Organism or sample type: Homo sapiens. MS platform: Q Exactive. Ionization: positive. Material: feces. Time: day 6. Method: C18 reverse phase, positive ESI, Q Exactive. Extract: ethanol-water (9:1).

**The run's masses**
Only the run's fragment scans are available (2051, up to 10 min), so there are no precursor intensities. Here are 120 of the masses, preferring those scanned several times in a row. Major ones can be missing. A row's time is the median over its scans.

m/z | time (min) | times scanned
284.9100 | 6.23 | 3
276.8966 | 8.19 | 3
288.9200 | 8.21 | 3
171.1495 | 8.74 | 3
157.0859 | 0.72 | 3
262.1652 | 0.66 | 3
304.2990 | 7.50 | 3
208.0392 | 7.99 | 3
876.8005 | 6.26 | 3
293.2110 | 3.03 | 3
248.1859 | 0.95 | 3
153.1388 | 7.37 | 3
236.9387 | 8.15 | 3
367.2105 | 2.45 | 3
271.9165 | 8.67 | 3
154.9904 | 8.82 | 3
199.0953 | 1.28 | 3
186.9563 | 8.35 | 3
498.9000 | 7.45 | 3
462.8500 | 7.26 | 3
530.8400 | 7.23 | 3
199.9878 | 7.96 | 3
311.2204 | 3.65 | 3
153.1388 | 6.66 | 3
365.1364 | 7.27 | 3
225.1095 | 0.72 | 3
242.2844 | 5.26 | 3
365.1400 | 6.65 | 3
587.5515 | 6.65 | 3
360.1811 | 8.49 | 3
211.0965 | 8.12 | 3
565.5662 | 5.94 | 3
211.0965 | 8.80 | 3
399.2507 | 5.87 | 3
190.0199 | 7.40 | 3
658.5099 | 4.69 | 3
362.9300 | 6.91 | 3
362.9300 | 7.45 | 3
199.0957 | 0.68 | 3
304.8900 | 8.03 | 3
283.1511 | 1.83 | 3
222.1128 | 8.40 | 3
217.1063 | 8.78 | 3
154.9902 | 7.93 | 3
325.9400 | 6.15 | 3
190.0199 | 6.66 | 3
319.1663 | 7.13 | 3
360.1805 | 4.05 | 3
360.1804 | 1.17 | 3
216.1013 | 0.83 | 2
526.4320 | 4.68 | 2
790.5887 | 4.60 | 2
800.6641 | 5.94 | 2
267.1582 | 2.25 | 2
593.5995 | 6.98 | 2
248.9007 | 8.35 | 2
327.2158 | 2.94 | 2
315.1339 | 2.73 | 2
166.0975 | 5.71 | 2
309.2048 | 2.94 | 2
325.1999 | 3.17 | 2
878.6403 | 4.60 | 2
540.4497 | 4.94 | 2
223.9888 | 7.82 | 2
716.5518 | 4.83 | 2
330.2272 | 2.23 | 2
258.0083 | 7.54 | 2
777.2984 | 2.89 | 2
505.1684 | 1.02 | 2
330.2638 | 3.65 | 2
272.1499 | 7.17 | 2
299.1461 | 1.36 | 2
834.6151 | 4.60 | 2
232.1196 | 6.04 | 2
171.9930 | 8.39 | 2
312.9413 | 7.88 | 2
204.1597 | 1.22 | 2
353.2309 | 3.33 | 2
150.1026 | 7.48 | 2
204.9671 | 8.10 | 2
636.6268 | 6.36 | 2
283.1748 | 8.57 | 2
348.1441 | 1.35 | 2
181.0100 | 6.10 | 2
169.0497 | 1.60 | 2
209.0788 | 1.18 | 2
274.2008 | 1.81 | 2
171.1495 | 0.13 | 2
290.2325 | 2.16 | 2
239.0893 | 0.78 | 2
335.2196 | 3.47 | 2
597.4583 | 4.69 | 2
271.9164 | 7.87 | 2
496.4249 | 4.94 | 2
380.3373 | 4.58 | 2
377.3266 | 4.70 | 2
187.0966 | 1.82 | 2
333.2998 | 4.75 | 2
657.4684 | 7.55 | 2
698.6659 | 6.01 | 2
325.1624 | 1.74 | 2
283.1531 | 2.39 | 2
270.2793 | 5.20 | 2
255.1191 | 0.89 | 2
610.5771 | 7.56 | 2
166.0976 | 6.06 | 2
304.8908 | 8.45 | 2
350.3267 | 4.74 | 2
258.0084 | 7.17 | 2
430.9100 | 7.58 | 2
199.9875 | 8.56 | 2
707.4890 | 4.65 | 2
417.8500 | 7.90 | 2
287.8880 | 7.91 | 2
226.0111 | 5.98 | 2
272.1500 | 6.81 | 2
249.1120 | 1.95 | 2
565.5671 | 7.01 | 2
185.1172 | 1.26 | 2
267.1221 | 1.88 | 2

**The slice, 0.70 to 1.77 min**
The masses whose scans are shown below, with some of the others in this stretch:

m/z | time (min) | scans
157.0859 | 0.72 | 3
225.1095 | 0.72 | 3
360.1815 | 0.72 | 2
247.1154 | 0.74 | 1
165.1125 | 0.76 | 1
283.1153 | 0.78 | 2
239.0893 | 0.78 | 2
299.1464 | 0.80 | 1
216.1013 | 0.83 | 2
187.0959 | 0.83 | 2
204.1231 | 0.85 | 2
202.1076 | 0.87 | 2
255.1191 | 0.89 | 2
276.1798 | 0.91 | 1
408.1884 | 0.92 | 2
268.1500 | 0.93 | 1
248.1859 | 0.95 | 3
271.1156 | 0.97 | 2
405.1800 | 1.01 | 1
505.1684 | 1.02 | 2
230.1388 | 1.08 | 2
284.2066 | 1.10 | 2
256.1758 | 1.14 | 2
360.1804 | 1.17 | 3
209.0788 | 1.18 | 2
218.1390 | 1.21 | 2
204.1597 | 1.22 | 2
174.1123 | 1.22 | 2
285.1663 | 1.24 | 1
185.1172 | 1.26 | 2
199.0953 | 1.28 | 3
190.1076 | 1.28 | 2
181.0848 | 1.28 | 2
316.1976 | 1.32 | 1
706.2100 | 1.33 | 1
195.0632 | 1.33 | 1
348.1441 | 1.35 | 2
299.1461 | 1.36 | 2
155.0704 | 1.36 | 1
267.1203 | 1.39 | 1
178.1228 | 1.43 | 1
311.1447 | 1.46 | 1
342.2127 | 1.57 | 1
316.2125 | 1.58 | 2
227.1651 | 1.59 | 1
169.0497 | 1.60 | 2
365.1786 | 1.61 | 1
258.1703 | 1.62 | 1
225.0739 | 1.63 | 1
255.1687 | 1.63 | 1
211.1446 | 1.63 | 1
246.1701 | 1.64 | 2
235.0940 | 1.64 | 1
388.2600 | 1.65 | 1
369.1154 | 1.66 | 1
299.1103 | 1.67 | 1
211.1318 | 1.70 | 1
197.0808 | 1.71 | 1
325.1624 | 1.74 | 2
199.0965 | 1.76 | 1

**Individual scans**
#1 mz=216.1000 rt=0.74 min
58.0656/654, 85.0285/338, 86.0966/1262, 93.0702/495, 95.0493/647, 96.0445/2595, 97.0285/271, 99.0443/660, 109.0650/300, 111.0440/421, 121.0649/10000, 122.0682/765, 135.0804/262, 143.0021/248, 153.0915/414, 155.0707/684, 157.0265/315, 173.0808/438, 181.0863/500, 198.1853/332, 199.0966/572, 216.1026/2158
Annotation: Likely formula C11H15NO2 ([M+Na]+, ion C11H15NNaO2+). Another ion of the same compound would help confirm this. Estimated probability 0.80.
Peaks: 153.0915 = C9H13O2+ (C2H2NNa lost); 121.0649 = C8H9O+ (C3H6NNaO lost); 111.0440 = C6H7O2+ (C5H8NNa lost); 99.0443 = C5H7O2+ (C6H8NNa lost); 96.0445 = C5H6NO+ (C6H9NaO lost); 95.0493 = C6H7O+ (C5H8NNaO lost); 93.0702 = C7H9+ (C4H6NNaO2 lost); 86.0966 = C5H12N+ (C6H3NaO2 lost); 58.0656 = C3H8N+ (C8H7NaO2 lost)

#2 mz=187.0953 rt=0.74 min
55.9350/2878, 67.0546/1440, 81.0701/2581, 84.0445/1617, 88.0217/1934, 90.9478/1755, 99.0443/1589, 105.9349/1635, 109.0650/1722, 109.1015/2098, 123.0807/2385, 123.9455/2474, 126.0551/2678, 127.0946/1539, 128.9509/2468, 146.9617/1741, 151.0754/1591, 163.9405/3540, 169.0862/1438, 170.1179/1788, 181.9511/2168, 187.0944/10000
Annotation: Losses from the precursor: 2 H2O to 151.0754. Fragments with one fitting formula: 109.1015 C8H13+, 81.0701 C6H9+, 67.0546 C5H7+. Formula: undetermined. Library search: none.

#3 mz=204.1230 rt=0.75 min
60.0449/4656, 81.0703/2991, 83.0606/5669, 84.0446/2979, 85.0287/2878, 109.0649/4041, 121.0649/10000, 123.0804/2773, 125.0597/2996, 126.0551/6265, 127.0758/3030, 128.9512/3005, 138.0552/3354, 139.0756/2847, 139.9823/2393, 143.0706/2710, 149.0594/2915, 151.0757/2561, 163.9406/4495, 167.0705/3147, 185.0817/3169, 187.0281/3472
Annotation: Ion formula C9H18NO4+; adduct and structure open. A better scan would help confirm this. Estimated probability 0.98.
Peaks: 151.0757 = C9H11O2+ (2 H2O + NH3 lost); 143.0706 = C7H11O3+ (C2H7NO lost); 139.0756 = C8H11O2+; 127.0758 = C7H11O2+ (C2H7NO2 lost); 125.0597 = C7H9O2+; 123.0804 = C8H11O+; 121.0649 = C8H9O+; 109.0649 = C7H9O+; 85.0287 = C4H5O2+ (C5H13NO2 lost); 81.0703 = C6H9+ (C3H9NO4 lost)

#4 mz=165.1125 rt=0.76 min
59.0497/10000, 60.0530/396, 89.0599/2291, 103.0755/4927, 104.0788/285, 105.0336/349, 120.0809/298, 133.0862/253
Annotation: Likely Triethylene glycol monomethyl ether, COCCOCCOCCO (C7H16O4, [M+H]+). Estimated probability 0.74. Likely class: Organooxygen compounds.
Structure candidates for C7H16O4 [M+H]+, most likely first: Triethylene glycol monomethyl ether, COCCOCCOCCO 74%; not listed 26%
Peaks: 103.0755 = C5H11O2+ from *CCOCCOC; 89.0599 = C4H9O2+ (C3H8O2 lost); 59.0497 = C3H7O+ (C4H10O3 lost)

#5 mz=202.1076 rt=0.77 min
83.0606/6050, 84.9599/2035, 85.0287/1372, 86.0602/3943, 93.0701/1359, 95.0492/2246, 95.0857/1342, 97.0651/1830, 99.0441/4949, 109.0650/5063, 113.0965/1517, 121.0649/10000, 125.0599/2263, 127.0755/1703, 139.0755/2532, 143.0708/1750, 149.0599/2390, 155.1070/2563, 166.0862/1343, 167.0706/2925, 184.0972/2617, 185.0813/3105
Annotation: [M+H]+ of C9H15NO4; best candidate, uncertain: 4-(4-oxopentanoylamino)butanoic acid, CC(=O)CCC(=O)NCCCC(=O)O. A better scan would help confirm this. Estimated probability 0.57.
Structure candidates for C9H15NO4 [M+H]+, most likely first: 4-(4-oxopentanoylamino)butanoic acid, CC(=O)CCC(=O)NCCCC(=O)O 57%; not listed 43%
Peaks: 185.0813 = C9H13O4+ (NH3 lost); 184.0972 = C9H14NO3+ (H2O lost); 167.0706 = C9H11O3+ (H2O + NH3 lost); 166.0862 = C9H12NO2+ (2 H2O lost); 149.0599 = C9H9O2+ (2 H2O + NH3 lost); 143.0708 = C7H11O3+ (C2H5NO lost); 139.0755 = C8H11O2+ (CH5NO2 lost); 127.0755 = C7H11O2+ (C2H5NO2 lost); 125.0599 = C7H9O2+ (C2H7NO2 lost); 121.0649 = C8H9O+; 113.0965 = C7H13O+ (C2H3NO3 lost); 109.0650 = C7H9O+ (C2H7NO3 lost); 99.0441 = C5H7O2+ (C4H9NO2 lost); 97.0651 = C6H9O+ (C3H7NO3 lost); 95.0857 = C7H11+ (C2H5NO4 lost); 95.0492 = C6H7O+ (C3H9NO3 lost); 93.0701 = C7H9+ (C2H7NO4 lost); 86.0602 = C4H8NO+ (C5H8O3 lost); 85.0287 = C4H5O2+ (C5H11NO2 lost)

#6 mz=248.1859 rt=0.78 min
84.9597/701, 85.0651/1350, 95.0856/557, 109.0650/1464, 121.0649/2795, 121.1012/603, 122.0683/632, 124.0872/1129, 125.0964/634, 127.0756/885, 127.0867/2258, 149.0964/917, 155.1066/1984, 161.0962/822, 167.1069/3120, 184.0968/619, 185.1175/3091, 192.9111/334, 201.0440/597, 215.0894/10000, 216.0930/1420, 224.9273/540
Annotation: Likely formula C12H22O4 ([M+NH4]+, ion C12H26NO4+).

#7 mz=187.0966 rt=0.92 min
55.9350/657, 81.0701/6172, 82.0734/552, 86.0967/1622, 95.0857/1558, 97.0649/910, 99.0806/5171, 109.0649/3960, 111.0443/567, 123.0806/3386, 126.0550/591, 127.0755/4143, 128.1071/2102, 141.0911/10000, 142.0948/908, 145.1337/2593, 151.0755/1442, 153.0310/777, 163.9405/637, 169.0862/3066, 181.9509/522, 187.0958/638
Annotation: Elutes with scan 4, and the two masses fit one molecule, C7H16O4, as [M+H]+ there and [M+Na]+ here. Going by this scan only: Formula only (level 4): ion C9H15O4+; adduct uncertain.
Peaks: 187.0958 = C9H15O4+ (precursor); 169.0862 = C9H13O3+ (H2O lost); 151.0755 = C9H11O2+ (2 H2O lost); 141.0911 = C8H13O2+ (CH2O2 lost); 127.0755 = C7H11O2+ (C2H4O2 lost); 123.0806 = C8H11O+ (CH2O2 + H2O lost); 111.0443 = C6H7O2+ (C3H8O2 lost); 109.0649 = C7H9O+ (C2H6O3 lost); 99.0806 = C6H11O+ (C3H4O3 lost); 97.0649 = C6H9O+ (C3H6O3 lost); 95.0857 = C7H11+ (C2H4O4 lost); 81.0701 = C6H9+ (C3H6O4 lost)

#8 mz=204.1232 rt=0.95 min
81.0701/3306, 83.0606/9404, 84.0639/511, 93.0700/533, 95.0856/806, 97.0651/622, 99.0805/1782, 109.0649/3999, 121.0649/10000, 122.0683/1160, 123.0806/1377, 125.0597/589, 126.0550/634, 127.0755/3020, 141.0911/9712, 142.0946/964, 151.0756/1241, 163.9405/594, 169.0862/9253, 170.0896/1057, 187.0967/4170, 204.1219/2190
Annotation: Likely formula C9H14O4 ([M+NH4]+, ion C9H18NO4+). Estimated probability 0.95.
Peaks: 204.1219 = C9H18NO4+ (precursor); 187.0967 = C9H15O4+ (NH3 lost); 169.0862 = C9H13O3+ (H2O + NH3 lost); 151.0756 = C9H11O2+ (2 H2O + NH3 lost); 141.0911 = C8H13O2+ (CH5NO2 lost); 127.0755 = C7H11O2+ (C2H7NO2 lost); 125.0597 = C7H9O2+; 123.0806 = C8H11O+; 121.0649 = C8H9O+; 109.0649 = C7H9O+; 99.0805 = C6H11O+ (C3H7NO3 lost); 97.0651 = C6H9O+ (C3H9NO3 lost); 95.0856 = C7H11+ (C2H7NO4 lost); 93.0700 = C7H9+; 81.0701 = C6H9+ (C3H9NO4 lost)

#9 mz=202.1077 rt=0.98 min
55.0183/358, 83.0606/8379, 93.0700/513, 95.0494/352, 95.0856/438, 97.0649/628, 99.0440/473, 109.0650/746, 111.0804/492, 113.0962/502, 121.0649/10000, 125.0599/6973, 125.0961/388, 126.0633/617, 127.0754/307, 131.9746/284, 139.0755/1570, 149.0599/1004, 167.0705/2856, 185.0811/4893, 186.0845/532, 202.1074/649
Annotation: Likely formula C9H12O4 ([M+NH4]+, ion C9H16NO4+). Estimated probability 0.93.
Peaks: 202.1074 = C9H16NO4+ (precursor); 185.0811 = C9H13O4+ (NH3 lost); 167.0705 = C9H11O3+ (H2O + NH3 lost); 149.0599 = C9H9O2+ (2 H2O + NH3 lost); 139.0755 = C8H11O2+ (CH5NO2 lost); 125.0599 = C7H9O2+ (C2H7NO2 lost); 121.0649 = C8H9O+; 113.0962 = C7H13O+ (C2H3NO3 lost); 111.0804 = C7H11O+ (C2H5NO3 lost); 109.0650 = C7H9O+ (C2H7NO3 lost); 99.0440 = C5H7O2+ (C4H9NO2 lost); 97.0649 = C6H9O+ (C3H7NO3 lost); 95.0856 = C7H11+ (C2H5NO4 lost); 93.0700 = C7H9+ (C2H7NO4 lost)

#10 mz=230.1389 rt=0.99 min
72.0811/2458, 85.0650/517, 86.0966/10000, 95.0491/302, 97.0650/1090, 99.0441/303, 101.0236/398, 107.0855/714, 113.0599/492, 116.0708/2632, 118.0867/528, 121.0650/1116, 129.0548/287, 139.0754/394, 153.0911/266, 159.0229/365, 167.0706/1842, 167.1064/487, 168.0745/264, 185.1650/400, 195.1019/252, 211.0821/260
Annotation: Ion formula C11H20NO4+; adduct and structure open. Estimated probability 1.00.
Structure candidates for C11H19NO4 [M+H]+, most likely first: 3-methyl-2-(5-oxohexanoylamino)butanoic acid, CC(=O)CCCC(=O)NC(C(=O)O)C(C)C 26%; 4-methyl-2-(4-oxopentanoylamino)pentanoic acid, CC(=O)CCC(=O)NC(CC(C)C)C(=O)O 4%; CCC(C)C(=O)C(=O)NC(C(=O)O)C(C)C (in silico) 4%; not listed 66%
Peaks: 167.1064 = C10H15O2+ (CH5NO2 lost); 167.0706 = C9H11O3+; 121.0650 = C8H9O+; 118.0867 = C5H12NO2+ (C6H8O2 lost); 116.0708 = C5H10NO2+ (C6H10O2 lost); 113.0599 = C6H9O2+ (C5H11NO2 lost); 107.0855 = C8H11+ (C3H9NO4 lost); 97.0650 = C6H9O+ (C5H11NO3 lost); 86.0966 = C5H12N+ (C6H8O4 lost); 85.0650 = C5H9O+ (C6H11NO3 lost); 72.0811 = C4H10N+ (C7H10O4 lost)

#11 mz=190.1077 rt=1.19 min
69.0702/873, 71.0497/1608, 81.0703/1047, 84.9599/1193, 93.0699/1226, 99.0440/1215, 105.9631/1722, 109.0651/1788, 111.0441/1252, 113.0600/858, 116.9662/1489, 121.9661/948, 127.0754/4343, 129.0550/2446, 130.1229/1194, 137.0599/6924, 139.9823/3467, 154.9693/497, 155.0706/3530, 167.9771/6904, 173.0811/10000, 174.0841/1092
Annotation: Likely formula C8H12O4 ([M+NH4]+, ion C8H16NO4+). Estimated probability 0.97.
Peaks: 173.0811 = C8H13O4+ (NH3 lost); 155.0706 = C8H11O3+ (H2O + NH3 lost); 137.0599 = C8H9O2+ (2 H2O + NH3 lost); 129.0550 = C6H9O3+ (C2H7NO lost); 127.0754 = C7H11O2+ (CH5NO2 lost); 113.0600 = C6H9O2+ (C2H7NO2 lost); 111.0441 = C6H7O2+; 109.0651 = C7H9O+; 99.0440 = C5H7O2+ (C3H9NO2 lost); 93.0699 = C7H9+; 81.0703 = C6H9+ (C2H7NO4 lost); 71.0497 = C4H7O+ (C4H9NO3 lost); 69.0702 = C5H9+ (C3H7NO4 lost)

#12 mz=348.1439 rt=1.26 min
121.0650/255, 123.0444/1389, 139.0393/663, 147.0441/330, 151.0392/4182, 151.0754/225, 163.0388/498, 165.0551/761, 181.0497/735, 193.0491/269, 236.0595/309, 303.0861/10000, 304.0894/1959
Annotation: Ion formula C18H22NO6+; adduct and structure open. Estimated probability 0.98. Likely class: Flavonoids.
Peaks: 303.0861 = C16H15O6+ (C2H7N lost); 181.0497 = C9H9O4+ (C9H13NO2 lost); 165.0551 = C9H9O3+ (C9H13NO3 lost); 163.0388 = C9H7O3+ (C9H15NO3 lost); 151.0392 = C8H7O3+ (C10H15NO3 lost); 139.0393 = C7H7O3+; 123.0444 = C7H7O2+

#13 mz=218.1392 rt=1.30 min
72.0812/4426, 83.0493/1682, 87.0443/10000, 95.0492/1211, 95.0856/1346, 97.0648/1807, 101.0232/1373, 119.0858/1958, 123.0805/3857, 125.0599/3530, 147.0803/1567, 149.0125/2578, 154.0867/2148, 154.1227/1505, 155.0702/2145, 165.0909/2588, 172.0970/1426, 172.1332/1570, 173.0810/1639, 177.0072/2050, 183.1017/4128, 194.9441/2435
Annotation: Ion formula C10H20NO4+; adduct and structure open. Estimated probability 0.93.
Peaks: 183.1017 = C10H15O3+ (H2O + NH3 lost); 173.0810 = C8H13O4+ (C2H7N lost); 172.1332 = C9H18NO2+ (CH2O2 lost); 172.0970 = C8H14NO3+ (C2H6O lost); 165.0909 = C10H13O2+ (2 H2O + NH3 lost); 155.0702 = C8H11O3+; 154.1227 = C9H16NO+ (CH2O2 + H2O lost); 154.0867 = C8H12NO2+; 147.0803 = C10H11O+; 125.0599 = C7H9O2+; 123.0805 = C8H11O+; 119.0858 = C9H11+; 101.0232 = C4H5O3+ (C6H15NO lost); 97.0648 = C6H9O+ (C4H11NO3 lost); 95.0856 = C7H11+ (C3H9NO4 lost); 95.0492 = C6H7O+; 87.0443 = C4H7O2+ (C6H13NO2 lost); 83.0493 = C5H7O+ (C5H13NO3 lost)

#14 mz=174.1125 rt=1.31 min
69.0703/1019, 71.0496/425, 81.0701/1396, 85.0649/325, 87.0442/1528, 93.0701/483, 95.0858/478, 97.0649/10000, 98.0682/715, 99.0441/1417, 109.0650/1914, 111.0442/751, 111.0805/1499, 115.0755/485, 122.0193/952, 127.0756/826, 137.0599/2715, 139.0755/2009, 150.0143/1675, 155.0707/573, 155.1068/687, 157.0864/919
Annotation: Likely formula C8H12O3 ([M+NH4]+, ion C8H16NO3+). Estimated probability 0.97.
Peaks: 157.0864 = C8H13O3+ (NH3 lost); 139.0755 = C8H11O2+ (H2O + NH3 lost); 127.0756 = C7H11O2+ (CH5NO lost); 115.0755 = C6H11O2+ (C2H5NO lost); 111.0805 = C7H11O+ (CH5NO2 lost); 111.0442 = C6H7O2+; 109.0650 = C7H9O+; 99.0441 = C5H7O2+ (C3H9NO lost); 97.0649 = C6H9O+ (C2H7NO2 lost); 95.0858 = C7H11+ (CH5NO3 lost); 93.0701 = C7H9+; 87.0442 = C4H7O2+ (C4H9NO lost); 81.0701 = C6H9+ (C2H7NO3 lost); 71.0496 = C4H7O+ (C4H9NO2 lost); 69.0703 = C5H9+ (C3H7NO3 lost)

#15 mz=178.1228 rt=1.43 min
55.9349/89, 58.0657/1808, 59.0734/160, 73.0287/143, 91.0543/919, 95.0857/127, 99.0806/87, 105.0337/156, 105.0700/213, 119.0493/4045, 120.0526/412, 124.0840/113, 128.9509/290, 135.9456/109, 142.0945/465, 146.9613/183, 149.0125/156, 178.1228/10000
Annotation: Ion formula C11H16NO+; adduct and structure open. Estimated probability 1.00.
Structure candidates for C11H16NO [M]+, most likely first: (3-formylphenyl)methyl-trimethylazanium, C[N+](C)(C)Cc1cccc(C=O)c1 34%; (2-formylphenyl)methyl-trimethylazanium, C[N+](C)(C)Cc1ccccc1C=O 27%; trimethyl(phenacyl)azanium, C[N+](C)(C)CC(=O)c1ccccc1 16%; (4-formylphenyl)methyl-trimethylazanium, C[N+](C)(C)Cc1ccc(C=O)cc1 4%; not listed 19%
Peaks: 178.1228 = C11H16NO+ (precursor); 119.0493 = C8H7O+ (C3H9N lost); 105.0700 = C8H9+ (C3H7NO lost); 91.0543 = C7H7+ (C4H9NO lost); 58.0657 = C3H8N+ (C8H8O lost)

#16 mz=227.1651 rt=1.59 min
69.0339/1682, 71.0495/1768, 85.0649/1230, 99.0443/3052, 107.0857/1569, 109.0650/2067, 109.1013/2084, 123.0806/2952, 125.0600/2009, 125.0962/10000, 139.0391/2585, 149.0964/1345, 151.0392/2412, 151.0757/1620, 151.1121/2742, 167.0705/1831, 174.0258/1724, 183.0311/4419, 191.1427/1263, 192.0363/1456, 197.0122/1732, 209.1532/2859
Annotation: Likely formula C13H22O3 ([M+H]+, ion C13H23O3+). Estimated probability 0.99.
Peaks: 209.1532 = C13H21O2+ (H2O lost); 191.1427 = C13H19O+ (2 H2O lost); 151.1121 = C10H15O+ (C3H8O2 lost); 149.0964 = C10H13O+; 125.0962 = C8H13O+ (C5H10O2 lost); 125.0600 = C7H9O2+ (C6H14O lost); 123.0806 = C8H11O+ (C5H12O2 lost); 109.1013 = C8H13+ (C5H10O3 lost); 109.0650 = C7H9O+ (C6H14O2 lost); 107.0857 = C8H11+ (C5H12O3 lost); 99.0443 = C5H7O2+ (C8H16O lost); 85.0649 = C5H9O+ (C8H14O2 lost); 71.0495 = C4H7O+ (C9H16O2 lost); 69.0339 = C4H5O+ (C9H18O2 lost)

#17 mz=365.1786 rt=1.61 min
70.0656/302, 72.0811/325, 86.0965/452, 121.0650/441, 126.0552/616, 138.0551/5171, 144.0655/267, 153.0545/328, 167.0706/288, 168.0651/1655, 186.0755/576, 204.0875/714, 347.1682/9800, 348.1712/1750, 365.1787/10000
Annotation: Ion formula probably C16H29O9+. Another ion of the same compound would help confirm this. Estimated probability 0.52.
Peaks: 365.1787 = C16H29O9+ (precursor); 347.1682 = C16H27O8+ (H2O lost); 121.0650 = C8H9O+

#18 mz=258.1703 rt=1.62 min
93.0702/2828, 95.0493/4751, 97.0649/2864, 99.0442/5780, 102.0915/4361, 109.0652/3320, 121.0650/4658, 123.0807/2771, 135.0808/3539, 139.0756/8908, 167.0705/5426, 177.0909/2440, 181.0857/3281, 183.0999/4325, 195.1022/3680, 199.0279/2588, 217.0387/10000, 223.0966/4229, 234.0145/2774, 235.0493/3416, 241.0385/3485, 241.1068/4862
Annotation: Ion formula C13H24NO4+; adduct and structure open. Estimated probability 0.92.
Peaks: 195.1022 = C11H15O3+; 181.0857 = C10H13O3+; 177.0909 = C11H13O2+; 139.0756 = C8H11O2+ (C5H13NO2 lost); 135.0808 = C9H11O+; 123.0807 = C8H11O+ (C5H13NO3 lost); 121.0650 = C8H9O+; 109.0652 = C7H9O+ (C6H15NO3 lost); 99.0442 = C5H7O2+ (C8H17NO2 lost); 97.0649 = C6H9O+ (C7H15NO3 lost); 95.0493 = C6H7O+ (C7H17NO3 lost); 93.0702 = C7H9+ (C6H15NO4 lost)

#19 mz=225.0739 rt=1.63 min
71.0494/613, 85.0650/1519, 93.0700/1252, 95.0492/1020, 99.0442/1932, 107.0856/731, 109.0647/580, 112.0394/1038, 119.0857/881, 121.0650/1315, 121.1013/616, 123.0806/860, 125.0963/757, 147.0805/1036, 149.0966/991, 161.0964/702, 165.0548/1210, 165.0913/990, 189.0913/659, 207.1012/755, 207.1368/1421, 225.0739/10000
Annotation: Fragments with one fitting formula: 107.0856 C8H11+, 93.0700 C7H9+. Formula: undetermined. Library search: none.

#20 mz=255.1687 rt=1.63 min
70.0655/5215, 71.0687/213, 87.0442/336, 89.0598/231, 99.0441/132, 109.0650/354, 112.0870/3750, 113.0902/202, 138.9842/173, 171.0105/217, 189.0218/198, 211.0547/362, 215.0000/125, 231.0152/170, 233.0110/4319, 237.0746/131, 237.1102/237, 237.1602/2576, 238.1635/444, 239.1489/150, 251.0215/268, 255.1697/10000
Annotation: Ion formula probably C13H23N2O3+. A better scan would help confirm this.

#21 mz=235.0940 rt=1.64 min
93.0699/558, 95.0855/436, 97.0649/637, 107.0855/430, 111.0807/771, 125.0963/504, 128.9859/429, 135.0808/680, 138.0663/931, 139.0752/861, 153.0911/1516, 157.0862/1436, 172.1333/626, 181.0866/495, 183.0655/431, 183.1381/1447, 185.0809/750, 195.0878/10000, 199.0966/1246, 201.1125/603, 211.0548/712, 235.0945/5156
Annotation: Ion formula probably C11H16NaO4+. A better scan would help confirm this.

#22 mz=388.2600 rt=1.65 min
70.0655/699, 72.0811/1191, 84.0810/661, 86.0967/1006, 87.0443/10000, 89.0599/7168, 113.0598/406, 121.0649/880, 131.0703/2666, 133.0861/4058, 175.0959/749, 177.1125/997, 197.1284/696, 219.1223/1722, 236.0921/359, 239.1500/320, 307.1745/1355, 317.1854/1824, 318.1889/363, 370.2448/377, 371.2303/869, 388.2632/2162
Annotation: Fragments with one fitting formula: 89.0599 C4H9O2+, 87.0443 C4H7O2+, 86.0967 C5H12N+, 84.0810 C5H10N+, 72.0811 C4H10N+, 70.0655 C4H8N+. Formula: undetermined. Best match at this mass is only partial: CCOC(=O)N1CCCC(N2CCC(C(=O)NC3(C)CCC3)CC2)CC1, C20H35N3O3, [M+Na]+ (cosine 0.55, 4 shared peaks).

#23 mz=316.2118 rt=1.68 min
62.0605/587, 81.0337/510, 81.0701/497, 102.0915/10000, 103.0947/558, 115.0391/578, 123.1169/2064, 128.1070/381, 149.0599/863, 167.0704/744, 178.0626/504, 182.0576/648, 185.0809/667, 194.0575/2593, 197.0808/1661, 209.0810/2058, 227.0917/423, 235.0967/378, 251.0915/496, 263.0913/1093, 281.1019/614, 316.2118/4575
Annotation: Likely formula C16H29NO5 ([M+H]+, ion C16H30NO5+). A better scan would help confirm this. Estimated probability 0.91.
Structure candidates for C16H29NO5 [M+H]+, most likely first: COC(=O)CCC(=O)OCCN1C(C)(C)CC(O)CC1(C)C 40%; C=C(CC(=O)OC)OOCCN1C(C)(C)CC(O)CC1(C)C 4%; not listed 56%
Peaks: 316.2118 = C16H30NO5+ (precursor); 185.0809 = C9H13O4+ (C7H17NO lost); 167.0704 = C9H11O3+; 149.0599 = C9H9O2+; 123.1169 = C9H15+ (C7H15NO5 lost); 115.0391 = C5H7O3+; 102.0915 = C5H12NO+; 81.0701 = C6H9+; 81.0337 = C5H5O+; 62.0605 = C2H8NO+

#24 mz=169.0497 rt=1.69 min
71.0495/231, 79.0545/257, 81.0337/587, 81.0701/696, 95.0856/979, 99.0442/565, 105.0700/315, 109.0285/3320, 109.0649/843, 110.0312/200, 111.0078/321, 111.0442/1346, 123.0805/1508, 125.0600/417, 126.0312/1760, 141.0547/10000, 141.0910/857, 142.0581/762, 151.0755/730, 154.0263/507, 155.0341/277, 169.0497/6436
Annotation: Likely formula C8H8O4 ([M+H]+, ion C8H9O4+). Estimated probability 0.81.
Peaks: 169.0497 = C8H9O4+ (precursor); 141.0547 = C7H9O3+ (CO lost); 126.0312 = C6H6O3+•; 125.0600 = C7H9O2+ (CO2 lost); 111.0442 = C6H7O2+ (C2H2O2 lost); 109.0285 = C6H5O2+ (C2H4O2 lost); 99.0442 = C5H7O2+ (C3H2O2 lost); 81.0701 = C6H9+ (C2O4 lost); 81.0337 = C5H5O+ (C3H4O3 lost)

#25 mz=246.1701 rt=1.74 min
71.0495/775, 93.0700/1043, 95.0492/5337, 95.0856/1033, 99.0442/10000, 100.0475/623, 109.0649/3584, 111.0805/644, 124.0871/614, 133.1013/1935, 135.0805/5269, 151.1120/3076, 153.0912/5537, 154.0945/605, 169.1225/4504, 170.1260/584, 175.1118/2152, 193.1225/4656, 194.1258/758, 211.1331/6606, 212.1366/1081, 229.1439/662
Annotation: Likely formula C12H20O4 ([M+NH4]+, ion C12H24NO4+). Estimated probability 0.97.
Peaks: 229.1439 = C12H21O4+ (NH3 lost); 211.1331 = C12H19O3+ (H2O + NH3 lost); 193.1225 = C12H17O2+ (2 H2O + NH3 lost); 175.1118 = C12H15O+; 169.1225 = C10H17O2+ (C2H7NO2 lost); 153.0912 = C9H13O2+; 151.1120 = C10H15O+; 135.0805 = C9H11O+; 133.1013 = C10H13+; 111.0805 = C7H11O+ (C5H13NO3 lost); 109.0649 = C7H9O+; 99.0442 = C5H7O2+ (C7H17NO2 lost); 95.0856 = C7H11+ (C5H13NO4 lost); 95.0492 = C6H7O+; 93.0700 = C7H9+; 71.0495 = C4H7O+ (C8H17NO3 lost)

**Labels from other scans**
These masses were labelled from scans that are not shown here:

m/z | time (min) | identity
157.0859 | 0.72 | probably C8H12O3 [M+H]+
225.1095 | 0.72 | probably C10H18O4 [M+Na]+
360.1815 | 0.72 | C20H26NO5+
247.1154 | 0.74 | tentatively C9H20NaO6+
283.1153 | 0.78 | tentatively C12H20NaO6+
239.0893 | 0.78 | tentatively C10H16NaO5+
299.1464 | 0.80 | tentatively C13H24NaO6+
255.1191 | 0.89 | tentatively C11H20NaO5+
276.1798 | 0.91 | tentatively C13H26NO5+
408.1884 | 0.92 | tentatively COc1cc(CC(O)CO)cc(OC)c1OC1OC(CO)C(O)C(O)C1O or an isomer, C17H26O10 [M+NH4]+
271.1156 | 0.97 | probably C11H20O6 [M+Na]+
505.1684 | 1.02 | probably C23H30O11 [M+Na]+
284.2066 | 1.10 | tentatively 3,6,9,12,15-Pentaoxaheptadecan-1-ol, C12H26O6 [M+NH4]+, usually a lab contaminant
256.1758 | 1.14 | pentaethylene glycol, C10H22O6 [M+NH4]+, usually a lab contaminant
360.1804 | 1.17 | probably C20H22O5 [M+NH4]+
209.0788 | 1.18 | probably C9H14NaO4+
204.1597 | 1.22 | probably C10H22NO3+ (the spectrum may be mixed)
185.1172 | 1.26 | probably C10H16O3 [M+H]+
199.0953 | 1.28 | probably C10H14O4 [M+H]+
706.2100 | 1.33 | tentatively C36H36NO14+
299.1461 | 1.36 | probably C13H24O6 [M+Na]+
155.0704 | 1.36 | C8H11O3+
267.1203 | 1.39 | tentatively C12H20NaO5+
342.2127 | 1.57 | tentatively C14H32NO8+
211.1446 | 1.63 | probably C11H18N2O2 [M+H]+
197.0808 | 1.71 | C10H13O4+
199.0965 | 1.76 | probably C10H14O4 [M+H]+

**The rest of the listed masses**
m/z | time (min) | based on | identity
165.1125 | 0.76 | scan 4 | likely Triethylene glycol monomethyl ether, C7H16O4 [M+H]+, usually a lab contaminant
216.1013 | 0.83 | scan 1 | probably C11H15NO2 [M+Na]+
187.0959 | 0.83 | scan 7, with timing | C9H15O4+, though it may just be [M+Na]+ of the molecule that gives 165.1125 (likely Triethylene glycol monomethyl ether), usually a lab contaminant
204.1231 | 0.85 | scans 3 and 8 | probably C9H14O4 [M+NH4]+
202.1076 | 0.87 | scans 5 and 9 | tentatively 4-(4-oxopentanoylamino)butanoic acid, C9H15NO4 [M+H]+
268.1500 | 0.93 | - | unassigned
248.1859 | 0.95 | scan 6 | probably C12H22O4 [M+NH4]+
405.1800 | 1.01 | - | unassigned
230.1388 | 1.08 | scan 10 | C11H20NO4+
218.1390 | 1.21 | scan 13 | C10H20NO4+
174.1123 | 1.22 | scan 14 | probably C8H12O3 [M+NH4]+
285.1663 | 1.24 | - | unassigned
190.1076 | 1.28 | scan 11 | probably C8H12O4 [M+NH4]+
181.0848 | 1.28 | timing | probably [M+H-H2O]+ of the molecule that gives 199.0953 (C10H14O4)
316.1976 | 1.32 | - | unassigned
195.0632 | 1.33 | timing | probably [M+Na]+ of the molecule that gives 190.1076 (C8H12O4)
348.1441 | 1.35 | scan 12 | C18H22NO6+
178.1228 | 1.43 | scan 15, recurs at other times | C11H16NO+ (perhaps background, or a peak's tail)
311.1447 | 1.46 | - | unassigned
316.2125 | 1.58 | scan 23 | probably C16H29NO5 [M+H]+
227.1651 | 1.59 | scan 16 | probably C13H22O3 [M+H]+
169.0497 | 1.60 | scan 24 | probably C8H8O4 [M+H]+
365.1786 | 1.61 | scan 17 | tentatively C16H29O9+
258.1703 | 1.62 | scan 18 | C13H24NO4+
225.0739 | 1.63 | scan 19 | unassigned
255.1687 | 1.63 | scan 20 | tentatively C13H23N2O3+
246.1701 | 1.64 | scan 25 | probably C12H20O4 [M+NH4]+
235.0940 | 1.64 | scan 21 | tentatively C11H16NaO4+
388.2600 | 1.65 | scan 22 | unassigned
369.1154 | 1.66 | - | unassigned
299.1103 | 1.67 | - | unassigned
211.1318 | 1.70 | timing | probably [M+H-H2O]+ of the molecule that gives 246.1701 (C12H20O4)
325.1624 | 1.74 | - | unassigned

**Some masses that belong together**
- At 1.28 min, 2 masses probably come from one molecule, C10H14O4: 199.0953 [M+H]+ and 181.0848 [M+H-H2O]+.
- At 1.28 min, 2 masses probably come from one molecule, C8H12O4: 190.1076 [M+NH4]+ and 195.0632 [M+Na]+.
- At 1.64 min, 2 masses probably come from one molecule, C12H20O4: 246.1701 [M+NH4]+ and 211.1318 [M+H-H2O]+.